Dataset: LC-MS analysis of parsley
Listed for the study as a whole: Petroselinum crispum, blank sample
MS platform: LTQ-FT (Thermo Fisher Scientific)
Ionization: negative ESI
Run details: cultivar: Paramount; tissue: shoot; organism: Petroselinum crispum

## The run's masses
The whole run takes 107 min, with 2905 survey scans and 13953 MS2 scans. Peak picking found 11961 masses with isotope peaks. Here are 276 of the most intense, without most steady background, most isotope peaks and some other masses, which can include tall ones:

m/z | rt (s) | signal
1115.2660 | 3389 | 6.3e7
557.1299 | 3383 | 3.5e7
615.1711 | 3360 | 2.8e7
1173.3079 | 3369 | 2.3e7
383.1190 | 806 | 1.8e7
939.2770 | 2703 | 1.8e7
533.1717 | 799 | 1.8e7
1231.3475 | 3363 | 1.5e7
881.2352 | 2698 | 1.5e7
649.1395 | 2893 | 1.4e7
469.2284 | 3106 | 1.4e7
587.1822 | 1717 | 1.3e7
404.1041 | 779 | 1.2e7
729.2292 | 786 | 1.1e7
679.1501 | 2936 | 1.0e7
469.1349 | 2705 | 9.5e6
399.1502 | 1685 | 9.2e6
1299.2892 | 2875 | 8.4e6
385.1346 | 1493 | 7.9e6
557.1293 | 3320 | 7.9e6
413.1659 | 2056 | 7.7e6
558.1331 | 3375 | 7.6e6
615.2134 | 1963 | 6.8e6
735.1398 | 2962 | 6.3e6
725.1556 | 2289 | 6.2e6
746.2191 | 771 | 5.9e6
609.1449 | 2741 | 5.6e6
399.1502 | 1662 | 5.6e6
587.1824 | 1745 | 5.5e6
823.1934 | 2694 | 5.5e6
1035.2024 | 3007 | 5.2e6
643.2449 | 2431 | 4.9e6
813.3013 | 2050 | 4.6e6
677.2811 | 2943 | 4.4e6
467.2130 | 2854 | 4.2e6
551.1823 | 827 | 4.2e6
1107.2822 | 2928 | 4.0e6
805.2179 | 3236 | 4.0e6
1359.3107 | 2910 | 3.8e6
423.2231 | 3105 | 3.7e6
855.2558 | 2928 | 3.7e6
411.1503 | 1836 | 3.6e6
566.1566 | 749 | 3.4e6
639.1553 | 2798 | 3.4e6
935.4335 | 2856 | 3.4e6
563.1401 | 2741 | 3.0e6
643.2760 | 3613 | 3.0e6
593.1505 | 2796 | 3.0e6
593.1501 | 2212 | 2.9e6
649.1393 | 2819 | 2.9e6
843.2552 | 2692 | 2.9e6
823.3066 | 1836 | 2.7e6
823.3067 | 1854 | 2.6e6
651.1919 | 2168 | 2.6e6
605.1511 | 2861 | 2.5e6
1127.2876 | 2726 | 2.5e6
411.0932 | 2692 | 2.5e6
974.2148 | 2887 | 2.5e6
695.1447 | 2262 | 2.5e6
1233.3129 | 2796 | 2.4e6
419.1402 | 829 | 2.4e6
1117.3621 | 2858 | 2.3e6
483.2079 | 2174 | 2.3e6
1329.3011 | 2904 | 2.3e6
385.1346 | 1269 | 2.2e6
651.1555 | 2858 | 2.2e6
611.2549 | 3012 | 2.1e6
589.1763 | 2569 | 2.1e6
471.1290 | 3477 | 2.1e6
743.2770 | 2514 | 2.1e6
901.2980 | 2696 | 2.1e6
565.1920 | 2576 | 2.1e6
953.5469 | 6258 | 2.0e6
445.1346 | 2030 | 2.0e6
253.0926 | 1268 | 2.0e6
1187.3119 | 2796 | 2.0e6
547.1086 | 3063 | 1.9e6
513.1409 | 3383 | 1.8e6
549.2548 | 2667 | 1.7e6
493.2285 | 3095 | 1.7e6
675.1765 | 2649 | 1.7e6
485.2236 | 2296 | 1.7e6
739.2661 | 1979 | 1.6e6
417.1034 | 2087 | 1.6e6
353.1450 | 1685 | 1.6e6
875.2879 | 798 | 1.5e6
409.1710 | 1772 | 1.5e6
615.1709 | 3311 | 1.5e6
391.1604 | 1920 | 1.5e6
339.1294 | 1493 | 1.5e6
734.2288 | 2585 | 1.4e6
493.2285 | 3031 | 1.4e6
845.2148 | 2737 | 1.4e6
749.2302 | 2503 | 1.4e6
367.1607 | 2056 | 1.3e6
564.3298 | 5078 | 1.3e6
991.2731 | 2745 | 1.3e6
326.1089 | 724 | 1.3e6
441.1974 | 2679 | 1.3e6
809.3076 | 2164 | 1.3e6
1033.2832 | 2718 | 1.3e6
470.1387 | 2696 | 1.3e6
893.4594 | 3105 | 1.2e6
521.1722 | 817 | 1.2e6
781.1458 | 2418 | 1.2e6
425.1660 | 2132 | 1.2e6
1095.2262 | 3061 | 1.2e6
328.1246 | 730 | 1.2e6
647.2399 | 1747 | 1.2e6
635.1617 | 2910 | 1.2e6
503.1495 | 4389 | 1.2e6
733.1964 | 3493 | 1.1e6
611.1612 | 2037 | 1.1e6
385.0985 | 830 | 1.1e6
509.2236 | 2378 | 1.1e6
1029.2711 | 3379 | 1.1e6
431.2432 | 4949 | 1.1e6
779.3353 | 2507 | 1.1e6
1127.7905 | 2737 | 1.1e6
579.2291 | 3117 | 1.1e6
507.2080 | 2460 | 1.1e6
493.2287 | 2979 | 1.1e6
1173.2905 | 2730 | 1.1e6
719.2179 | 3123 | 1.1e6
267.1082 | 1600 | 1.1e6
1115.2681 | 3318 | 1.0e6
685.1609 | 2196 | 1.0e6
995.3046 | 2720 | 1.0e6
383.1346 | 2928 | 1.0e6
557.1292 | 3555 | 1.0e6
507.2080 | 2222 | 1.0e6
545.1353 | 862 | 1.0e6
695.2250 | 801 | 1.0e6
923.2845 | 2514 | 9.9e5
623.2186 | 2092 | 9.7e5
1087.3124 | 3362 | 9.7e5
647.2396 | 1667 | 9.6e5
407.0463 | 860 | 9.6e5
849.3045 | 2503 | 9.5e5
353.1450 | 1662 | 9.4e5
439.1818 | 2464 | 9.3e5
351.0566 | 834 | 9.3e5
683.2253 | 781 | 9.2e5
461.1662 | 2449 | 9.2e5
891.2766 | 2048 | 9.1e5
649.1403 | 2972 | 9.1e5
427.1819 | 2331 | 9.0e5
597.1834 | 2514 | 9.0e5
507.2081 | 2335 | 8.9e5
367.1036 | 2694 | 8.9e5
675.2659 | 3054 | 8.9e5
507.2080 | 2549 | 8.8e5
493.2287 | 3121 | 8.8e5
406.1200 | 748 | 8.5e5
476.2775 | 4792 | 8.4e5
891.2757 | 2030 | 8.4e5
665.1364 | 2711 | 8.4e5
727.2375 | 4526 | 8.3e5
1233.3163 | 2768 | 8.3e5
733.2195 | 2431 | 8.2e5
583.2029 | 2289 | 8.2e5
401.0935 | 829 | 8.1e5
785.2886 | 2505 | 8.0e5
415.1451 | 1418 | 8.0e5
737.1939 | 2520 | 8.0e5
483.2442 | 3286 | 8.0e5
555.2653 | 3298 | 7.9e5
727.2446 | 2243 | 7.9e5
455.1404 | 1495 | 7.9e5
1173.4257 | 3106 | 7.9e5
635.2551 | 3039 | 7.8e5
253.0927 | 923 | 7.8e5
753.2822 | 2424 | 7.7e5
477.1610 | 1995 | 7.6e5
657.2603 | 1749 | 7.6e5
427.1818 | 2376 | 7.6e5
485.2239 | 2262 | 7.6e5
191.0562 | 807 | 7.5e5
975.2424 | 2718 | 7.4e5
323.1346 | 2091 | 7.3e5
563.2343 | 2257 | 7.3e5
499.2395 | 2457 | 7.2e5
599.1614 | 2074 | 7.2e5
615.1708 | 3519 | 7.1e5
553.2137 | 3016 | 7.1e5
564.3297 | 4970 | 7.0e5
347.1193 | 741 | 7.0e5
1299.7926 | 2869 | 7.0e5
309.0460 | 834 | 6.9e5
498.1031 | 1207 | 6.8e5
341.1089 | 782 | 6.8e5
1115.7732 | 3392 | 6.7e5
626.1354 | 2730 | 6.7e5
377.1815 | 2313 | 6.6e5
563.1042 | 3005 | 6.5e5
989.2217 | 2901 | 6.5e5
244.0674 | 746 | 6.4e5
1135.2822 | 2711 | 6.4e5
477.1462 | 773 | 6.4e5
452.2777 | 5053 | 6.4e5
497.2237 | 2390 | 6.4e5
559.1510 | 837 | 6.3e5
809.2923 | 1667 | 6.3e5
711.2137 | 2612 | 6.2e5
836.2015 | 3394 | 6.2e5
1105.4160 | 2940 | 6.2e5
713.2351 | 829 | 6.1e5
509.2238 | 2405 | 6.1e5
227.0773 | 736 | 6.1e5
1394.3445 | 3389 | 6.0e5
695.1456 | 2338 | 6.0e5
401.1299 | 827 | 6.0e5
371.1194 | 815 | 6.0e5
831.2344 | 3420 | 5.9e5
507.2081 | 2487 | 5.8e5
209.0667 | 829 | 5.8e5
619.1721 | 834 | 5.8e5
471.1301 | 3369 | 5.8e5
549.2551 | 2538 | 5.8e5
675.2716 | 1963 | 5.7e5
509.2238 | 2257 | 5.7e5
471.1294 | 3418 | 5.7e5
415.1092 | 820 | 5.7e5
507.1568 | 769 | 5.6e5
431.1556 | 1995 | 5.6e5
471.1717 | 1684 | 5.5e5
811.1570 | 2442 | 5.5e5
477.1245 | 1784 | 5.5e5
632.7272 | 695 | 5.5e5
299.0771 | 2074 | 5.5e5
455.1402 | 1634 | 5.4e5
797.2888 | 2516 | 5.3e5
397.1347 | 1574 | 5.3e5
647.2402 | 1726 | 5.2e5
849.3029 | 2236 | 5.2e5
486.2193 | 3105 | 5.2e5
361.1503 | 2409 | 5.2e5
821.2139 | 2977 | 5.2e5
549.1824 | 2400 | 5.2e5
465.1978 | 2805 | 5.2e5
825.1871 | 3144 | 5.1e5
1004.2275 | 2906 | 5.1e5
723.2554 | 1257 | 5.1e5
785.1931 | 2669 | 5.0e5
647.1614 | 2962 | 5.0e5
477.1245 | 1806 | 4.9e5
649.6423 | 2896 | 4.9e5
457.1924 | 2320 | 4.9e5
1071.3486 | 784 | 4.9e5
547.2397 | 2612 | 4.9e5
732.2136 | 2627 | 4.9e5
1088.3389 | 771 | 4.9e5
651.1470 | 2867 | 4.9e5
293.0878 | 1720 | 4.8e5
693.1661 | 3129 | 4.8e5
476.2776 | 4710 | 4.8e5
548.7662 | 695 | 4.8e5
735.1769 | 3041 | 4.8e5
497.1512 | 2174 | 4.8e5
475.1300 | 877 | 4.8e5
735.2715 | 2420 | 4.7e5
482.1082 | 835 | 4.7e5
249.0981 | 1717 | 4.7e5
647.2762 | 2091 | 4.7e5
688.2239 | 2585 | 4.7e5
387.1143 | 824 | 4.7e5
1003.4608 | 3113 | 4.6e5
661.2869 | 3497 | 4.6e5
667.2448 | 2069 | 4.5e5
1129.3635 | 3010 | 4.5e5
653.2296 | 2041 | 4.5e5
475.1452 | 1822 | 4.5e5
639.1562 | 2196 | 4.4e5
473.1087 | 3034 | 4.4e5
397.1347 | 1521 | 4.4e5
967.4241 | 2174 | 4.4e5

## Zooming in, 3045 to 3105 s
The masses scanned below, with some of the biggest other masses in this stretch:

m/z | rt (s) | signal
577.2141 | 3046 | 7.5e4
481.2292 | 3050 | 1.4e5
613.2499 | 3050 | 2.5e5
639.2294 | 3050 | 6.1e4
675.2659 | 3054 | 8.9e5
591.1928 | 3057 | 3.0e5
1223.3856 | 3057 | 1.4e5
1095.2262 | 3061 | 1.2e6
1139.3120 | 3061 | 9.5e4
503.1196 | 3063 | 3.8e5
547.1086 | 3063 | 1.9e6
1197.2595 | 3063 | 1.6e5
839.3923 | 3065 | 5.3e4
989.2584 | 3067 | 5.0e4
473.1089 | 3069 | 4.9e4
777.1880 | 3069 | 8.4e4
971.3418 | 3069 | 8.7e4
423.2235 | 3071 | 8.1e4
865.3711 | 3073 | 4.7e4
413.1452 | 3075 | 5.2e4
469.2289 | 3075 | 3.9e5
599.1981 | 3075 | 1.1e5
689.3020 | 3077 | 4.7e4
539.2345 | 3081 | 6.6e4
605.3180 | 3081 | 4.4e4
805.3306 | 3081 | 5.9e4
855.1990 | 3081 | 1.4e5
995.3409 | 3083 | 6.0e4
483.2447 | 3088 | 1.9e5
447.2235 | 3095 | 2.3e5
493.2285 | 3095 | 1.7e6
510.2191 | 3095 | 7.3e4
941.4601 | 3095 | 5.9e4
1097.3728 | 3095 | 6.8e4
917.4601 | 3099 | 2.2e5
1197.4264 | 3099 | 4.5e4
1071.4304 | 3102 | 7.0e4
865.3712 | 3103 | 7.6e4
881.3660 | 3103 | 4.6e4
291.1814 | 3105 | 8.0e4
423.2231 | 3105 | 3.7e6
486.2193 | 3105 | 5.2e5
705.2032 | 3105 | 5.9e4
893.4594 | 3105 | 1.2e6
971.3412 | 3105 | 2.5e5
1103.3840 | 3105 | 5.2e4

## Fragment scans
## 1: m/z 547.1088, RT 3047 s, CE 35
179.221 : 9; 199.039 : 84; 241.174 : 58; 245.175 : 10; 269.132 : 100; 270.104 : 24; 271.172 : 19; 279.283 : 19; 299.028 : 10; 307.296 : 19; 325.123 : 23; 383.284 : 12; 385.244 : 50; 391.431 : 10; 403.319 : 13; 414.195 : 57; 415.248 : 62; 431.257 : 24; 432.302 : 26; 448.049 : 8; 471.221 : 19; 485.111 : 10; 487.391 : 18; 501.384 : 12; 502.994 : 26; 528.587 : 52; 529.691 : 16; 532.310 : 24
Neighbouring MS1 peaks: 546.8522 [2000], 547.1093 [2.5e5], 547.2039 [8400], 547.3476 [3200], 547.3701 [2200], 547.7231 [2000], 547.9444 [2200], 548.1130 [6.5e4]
Ion formula probably C25H23O14-. Some main peaks are unassigned, so the spectrum may be mixed.

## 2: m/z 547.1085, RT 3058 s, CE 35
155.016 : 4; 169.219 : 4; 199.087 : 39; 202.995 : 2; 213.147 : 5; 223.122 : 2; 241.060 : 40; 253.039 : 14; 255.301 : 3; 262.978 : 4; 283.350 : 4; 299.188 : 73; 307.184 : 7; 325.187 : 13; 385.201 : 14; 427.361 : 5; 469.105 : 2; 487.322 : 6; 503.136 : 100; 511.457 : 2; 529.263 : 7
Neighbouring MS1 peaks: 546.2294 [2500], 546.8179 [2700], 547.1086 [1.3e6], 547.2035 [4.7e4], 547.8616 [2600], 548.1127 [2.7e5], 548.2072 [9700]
The ion is C25H23O14-. This scan alone may not settle the call. Some main peaks are unassigned, so the spectrum may be mixed.

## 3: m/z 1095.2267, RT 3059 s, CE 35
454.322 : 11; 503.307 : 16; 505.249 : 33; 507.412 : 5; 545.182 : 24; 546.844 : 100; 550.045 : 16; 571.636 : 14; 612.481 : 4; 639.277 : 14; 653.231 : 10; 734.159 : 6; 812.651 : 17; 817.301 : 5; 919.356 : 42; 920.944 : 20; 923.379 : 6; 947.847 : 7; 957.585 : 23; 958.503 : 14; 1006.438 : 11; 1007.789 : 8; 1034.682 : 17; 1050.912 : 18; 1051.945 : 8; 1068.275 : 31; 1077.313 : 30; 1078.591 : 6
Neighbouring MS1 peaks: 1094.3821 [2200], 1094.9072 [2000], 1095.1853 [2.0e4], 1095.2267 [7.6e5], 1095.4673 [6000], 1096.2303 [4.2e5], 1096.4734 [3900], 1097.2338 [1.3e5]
Ion formula probably C50H47O28-. Some main peaks are unassigned, so the spectrum may be mixed.

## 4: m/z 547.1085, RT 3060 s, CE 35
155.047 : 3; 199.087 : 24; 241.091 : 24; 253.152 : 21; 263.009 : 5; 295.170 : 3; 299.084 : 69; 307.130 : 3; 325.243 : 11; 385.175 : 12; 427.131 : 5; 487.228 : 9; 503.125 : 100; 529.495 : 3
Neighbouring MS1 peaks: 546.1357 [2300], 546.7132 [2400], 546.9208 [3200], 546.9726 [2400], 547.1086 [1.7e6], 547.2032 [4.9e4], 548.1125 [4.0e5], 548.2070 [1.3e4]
The ion is C25H23O14-. This scan alone may not settle the call.

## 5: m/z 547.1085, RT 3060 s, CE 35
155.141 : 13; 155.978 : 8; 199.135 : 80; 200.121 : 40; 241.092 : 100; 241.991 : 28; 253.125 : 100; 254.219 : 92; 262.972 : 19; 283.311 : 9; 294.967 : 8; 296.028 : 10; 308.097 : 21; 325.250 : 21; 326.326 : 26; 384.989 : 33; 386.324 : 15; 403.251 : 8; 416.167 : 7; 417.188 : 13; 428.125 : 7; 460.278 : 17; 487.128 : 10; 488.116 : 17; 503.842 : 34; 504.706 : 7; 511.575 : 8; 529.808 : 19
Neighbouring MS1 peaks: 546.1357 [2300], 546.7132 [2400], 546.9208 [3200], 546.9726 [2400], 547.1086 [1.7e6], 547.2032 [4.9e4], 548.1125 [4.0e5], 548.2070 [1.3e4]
The ion is C25H23O14-. This scan alone may not settle the call.

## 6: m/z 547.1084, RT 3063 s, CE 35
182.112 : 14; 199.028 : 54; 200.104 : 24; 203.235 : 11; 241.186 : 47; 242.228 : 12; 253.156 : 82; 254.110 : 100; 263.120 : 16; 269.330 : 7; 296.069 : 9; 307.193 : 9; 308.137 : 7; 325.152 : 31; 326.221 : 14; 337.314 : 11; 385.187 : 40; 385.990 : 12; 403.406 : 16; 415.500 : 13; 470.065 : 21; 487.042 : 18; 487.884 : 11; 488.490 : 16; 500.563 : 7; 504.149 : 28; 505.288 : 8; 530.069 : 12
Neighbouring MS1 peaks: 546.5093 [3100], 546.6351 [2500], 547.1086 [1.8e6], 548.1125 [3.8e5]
The ion is C25H23O14-. This scan alone may not settle the call. Some main peaks are unassigned, so the spectrum may be mixed.

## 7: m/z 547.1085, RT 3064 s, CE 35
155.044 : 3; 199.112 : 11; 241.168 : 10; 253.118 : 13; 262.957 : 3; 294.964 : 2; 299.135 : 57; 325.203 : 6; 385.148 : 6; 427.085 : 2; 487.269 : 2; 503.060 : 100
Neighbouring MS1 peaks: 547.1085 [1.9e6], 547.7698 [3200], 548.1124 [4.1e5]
The ion is C25H23O14-. This scan alone may not settle the call. Some main peaks are unassigned, so the spectrum may be mixed.

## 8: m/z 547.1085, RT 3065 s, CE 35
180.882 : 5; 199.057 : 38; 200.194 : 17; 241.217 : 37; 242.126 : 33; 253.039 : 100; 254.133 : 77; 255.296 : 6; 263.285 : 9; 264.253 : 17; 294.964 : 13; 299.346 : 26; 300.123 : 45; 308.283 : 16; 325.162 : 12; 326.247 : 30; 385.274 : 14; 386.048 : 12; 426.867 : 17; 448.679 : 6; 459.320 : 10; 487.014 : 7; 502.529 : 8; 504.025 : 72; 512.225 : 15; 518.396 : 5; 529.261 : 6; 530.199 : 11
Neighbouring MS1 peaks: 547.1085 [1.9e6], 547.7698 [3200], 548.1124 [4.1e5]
The ion is C25H23O14-. This scan alone may not settle the call. Some main peaks are unassigned, so the spectrum may be mixed.

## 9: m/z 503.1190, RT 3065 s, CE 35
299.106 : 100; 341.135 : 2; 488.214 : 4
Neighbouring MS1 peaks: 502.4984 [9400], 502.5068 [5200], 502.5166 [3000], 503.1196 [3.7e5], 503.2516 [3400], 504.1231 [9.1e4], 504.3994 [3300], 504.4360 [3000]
Ion formula probably C24H23O12-. This scan alone may not settle the call.

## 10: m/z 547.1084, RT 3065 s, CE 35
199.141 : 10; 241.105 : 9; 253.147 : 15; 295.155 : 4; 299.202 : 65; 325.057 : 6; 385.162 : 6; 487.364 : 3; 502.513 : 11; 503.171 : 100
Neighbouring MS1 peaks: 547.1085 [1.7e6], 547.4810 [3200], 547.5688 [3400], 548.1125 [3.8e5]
The ion is C25H23O14-. This scan alone may not settle the call. Some main peaks are unassigned, so the spectrum may be mixed.

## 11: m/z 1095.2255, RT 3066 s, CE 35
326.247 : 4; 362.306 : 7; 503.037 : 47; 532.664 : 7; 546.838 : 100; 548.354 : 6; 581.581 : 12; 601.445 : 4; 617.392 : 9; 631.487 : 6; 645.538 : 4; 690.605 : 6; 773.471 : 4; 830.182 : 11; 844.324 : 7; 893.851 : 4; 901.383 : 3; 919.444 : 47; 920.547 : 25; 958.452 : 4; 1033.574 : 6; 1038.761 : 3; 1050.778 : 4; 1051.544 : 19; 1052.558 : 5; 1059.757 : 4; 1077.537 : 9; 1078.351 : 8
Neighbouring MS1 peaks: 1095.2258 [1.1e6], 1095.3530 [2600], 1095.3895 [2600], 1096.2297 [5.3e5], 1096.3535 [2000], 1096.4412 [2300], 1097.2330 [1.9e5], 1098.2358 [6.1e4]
Ion formula probably C50H47O28-. Some main peaks are unassigned, so the spectrum may be mixed.

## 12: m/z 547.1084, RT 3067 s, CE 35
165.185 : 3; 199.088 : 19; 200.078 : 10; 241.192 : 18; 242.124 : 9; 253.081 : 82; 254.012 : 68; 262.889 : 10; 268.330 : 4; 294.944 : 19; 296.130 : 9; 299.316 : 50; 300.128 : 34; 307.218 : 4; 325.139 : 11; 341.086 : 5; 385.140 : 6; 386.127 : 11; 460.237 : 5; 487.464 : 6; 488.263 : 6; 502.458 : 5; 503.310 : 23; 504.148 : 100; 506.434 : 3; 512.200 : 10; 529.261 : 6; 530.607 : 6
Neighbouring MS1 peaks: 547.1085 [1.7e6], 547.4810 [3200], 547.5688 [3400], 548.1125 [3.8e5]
The ion is C25H23O14-. This scan alone may not settle the call. Some main peaks are unassigned, so the spectrum may be mixed.

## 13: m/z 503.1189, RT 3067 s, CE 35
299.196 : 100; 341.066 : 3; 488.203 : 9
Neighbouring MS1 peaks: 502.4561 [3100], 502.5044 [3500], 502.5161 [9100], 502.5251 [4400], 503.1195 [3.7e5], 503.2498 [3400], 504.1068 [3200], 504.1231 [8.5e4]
Ion formula probably C24H23O12-. This scan alone may not settle the call. Some main peaks are unassigned, so the spectrum may be mixed.

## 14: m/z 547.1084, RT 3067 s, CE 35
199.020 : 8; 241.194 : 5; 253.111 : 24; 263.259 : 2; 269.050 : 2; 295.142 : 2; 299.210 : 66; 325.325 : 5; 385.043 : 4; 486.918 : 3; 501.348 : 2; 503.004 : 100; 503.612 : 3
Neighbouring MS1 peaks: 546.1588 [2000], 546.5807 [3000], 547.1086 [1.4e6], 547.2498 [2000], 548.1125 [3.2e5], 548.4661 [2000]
The ion is C25H23O14-. This scan alone may not settle the call. Some main peaks are unassigned, so the spectrum may be mixed.

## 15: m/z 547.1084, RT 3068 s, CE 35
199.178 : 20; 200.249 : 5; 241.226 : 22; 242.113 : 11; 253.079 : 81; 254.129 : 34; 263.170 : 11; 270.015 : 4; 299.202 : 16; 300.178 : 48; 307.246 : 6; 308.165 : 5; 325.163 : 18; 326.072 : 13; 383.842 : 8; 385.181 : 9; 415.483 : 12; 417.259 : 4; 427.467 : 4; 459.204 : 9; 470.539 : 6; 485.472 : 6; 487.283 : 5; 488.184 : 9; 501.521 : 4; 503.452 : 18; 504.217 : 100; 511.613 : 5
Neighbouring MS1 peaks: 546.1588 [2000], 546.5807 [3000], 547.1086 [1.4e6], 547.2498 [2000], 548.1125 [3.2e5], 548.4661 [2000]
The ion is C25H23O14-. This scan alone may not settle the call. Some main peaks are unassigned, so the spectrum may be mixed.

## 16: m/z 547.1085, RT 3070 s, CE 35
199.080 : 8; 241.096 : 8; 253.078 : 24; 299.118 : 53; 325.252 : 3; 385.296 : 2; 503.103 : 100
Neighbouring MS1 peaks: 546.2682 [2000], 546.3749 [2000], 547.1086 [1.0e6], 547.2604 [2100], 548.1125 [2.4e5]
The ion is C25H23O14-. This scan alone may not settle the call. Some main peaks are unassigned, so the spectrum may be mixed.

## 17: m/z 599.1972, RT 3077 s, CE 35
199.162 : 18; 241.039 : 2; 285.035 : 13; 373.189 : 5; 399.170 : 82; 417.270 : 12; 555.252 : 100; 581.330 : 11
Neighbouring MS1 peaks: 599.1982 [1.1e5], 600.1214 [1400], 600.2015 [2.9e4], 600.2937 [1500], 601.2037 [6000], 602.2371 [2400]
Ion formula probably C27H35O15-. This scan alone may not settle the call. Some main peaks are unassigned, so the spectrum may be mixed.

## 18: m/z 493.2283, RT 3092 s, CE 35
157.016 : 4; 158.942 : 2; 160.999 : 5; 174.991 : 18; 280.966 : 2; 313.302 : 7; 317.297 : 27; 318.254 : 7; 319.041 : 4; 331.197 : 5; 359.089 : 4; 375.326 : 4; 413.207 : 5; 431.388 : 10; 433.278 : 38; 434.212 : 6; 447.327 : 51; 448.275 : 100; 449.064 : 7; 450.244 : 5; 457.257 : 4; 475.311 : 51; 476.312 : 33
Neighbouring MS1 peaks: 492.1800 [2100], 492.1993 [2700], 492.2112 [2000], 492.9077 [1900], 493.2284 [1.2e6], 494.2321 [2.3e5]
Ion formula probably C22H37O12-. Some main peaks are unassigned, so the spectrum may be mixed.

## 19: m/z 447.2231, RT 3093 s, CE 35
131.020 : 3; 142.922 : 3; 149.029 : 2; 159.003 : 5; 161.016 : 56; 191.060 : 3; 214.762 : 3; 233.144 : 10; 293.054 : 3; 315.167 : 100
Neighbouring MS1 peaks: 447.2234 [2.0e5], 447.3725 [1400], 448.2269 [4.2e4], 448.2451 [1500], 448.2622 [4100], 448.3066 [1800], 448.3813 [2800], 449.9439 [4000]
Elutes with scan 18, and the two masses fit one molecule, C21H36O10, as [M+HCOO]- there and [M-H]- here. So this ion is probably C21H35O10-.
Possible structures for C21H36O10 [M-H]- (probability):
  CC1(C)C2CCC1(C)C(OC1OC(COC3OCC(O)(CO)C3O)C(O)C(O)C1O)C2 0.05
  CC1(C)C2CCC(COC3OC(COC4OCC(O)(CO)C4O)C(O)C(O)C3O)C1C2 0.05
  Linalyl beta-vicianoside, C=CC(C)(CCC=C(C)C)OC1OC(COC2OCC(O)C(O)C2O)C(O)C(O)C1O 0.03
  other 0.87

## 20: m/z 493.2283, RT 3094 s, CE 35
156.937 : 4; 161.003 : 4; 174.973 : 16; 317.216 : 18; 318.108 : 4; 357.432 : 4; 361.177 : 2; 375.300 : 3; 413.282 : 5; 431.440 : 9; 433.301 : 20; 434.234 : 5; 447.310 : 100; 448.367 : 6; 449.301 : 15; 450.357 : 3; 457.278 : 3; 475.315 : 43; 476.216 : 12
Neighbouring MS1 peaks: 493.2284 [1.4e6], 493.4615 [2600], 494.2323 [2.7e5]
Appears at about the same time as scan 19, and together they fit one molecule, C21H36O10, as [M-H]- there and [M+HCOO]- here. So this ion is probably C22H37O12-.

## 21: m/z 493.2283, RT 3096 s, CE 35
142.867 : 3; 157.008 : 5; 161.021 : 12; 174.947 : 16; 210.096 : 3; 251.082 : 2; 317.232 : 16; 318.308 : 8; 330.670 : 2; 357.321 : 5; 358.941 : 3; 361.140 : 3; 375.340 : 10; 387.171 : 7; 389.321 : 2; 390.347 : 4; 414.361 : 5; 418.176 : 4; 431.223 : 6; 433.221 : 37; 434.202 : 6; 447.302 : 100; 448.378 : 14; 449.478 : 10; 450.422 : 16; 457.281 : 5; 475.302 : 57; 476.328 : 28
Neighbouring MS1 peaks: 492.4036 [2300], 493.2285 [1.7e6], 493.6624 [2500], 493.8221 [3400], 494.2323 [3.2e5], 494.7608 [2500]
Comes out with scan 19, and the two masses fit one molecule, C21H36O10, as [M-H]- there and [M+HCOO]- here. So this ion is probably C22H37O12-.

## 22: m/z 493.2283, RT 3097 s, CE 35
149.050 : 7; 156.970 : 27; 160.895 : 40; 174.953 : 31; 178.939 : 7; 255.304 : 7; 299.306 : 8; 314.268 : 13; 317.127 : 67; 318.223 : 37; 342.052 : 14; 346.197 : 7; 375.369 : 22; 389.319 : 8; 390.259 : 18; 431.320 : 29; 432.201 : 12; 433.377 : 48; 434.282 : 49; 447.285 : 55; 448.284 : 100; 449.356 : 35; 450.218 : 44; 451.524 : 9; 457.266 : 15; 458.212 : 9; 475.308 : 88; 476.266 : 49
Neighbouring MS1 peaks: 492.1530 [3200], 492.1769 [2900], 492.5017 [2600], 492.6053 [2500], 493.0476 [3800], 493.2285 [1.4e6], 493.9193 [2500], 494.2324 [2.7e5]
Comes out with scan 19, and the two masses fit one molecule, C21H36O10, as [M-H]- there and [M+HCOO]- here. So this ion is probably C22H37O12-.

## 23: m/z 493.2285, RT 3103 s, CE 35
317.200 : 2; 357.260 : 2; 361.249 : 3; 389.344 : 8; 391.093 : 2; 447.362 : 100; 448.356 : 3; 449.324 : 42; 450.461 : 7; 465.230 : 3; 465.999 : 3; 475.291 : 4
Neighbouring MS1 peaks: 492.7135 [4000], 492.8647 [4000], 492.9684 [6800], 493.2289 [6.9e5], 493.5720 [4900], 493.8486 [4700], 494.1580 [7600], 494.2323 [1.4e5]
Elutes with scan 19, and together they fit one molecule, C21H36O10, as [M-H]- there and [M+HCOO]- here. That would make the ion C22H37O12-.

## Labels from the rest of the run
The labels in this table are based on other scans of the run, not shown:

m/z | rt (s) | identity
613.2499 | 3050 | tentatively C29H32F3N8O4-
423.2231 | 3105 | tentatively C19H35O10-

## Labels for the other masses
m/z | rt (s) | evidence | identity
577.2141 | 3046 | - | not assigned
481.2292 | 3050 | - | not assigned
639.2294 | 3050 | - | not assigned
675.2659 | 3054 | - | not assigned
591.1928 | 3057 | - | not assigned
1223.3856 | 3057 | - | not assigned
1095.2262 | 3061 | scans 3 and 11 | tentatively C50H47O28- (the spectrum may be mixed)
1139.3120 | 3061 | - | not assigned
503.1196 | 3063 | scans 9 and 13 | tentatively C24H23O12-
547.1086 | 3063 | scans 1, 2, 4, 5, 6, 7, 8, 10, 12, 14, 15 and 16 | tentatively C25H23O14- (the spectrum may be mixed)
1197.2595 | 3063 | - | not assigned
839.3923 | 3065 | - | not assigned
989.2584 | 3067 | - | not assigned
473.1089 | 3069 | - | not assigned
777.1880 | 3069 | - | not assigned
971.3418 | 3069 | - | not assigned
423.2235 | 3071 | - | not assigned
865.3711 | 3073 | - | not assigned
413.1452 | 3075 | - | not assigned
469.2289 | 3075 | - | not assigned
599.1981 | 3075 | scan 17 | tentatively C27H35O15- (the spectrum may be mixed)
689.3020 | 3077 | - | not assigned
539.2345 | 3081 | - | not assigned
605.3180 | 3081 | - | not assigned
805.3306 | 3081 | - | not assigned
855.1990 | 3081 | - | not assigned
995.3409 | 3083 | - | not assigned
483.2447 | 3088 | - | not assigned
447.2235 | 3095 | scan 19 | probably C21H36O10 [M-H]-
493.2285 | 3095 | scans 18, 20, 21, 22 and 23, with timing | probably [M+HCOO]- of the molecule that gives 447.2235 (C21H36O10)
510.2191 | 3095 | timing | probably [M+NO3]- of the molecule that gives 447.2235 (C21H36O10)
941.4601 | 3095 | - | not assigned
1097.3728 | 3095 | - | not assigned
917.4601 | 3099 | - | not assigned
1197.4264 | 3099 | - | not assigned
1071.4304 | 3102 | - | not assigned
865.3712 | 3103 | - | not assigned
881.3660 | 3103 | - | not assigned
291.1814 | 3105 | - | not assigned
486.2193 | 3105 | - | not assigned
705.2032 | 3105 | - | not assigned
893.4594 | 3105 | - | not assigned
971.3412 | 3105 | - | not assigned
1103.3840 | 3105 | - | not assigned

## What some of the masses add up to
- At 3095 s, 3 masses probably come from one molecule, C21H36O10: 447.2235 [M-H]-, 493.2285 [M+HCOO]- and 510.2191 [M+NO3]-.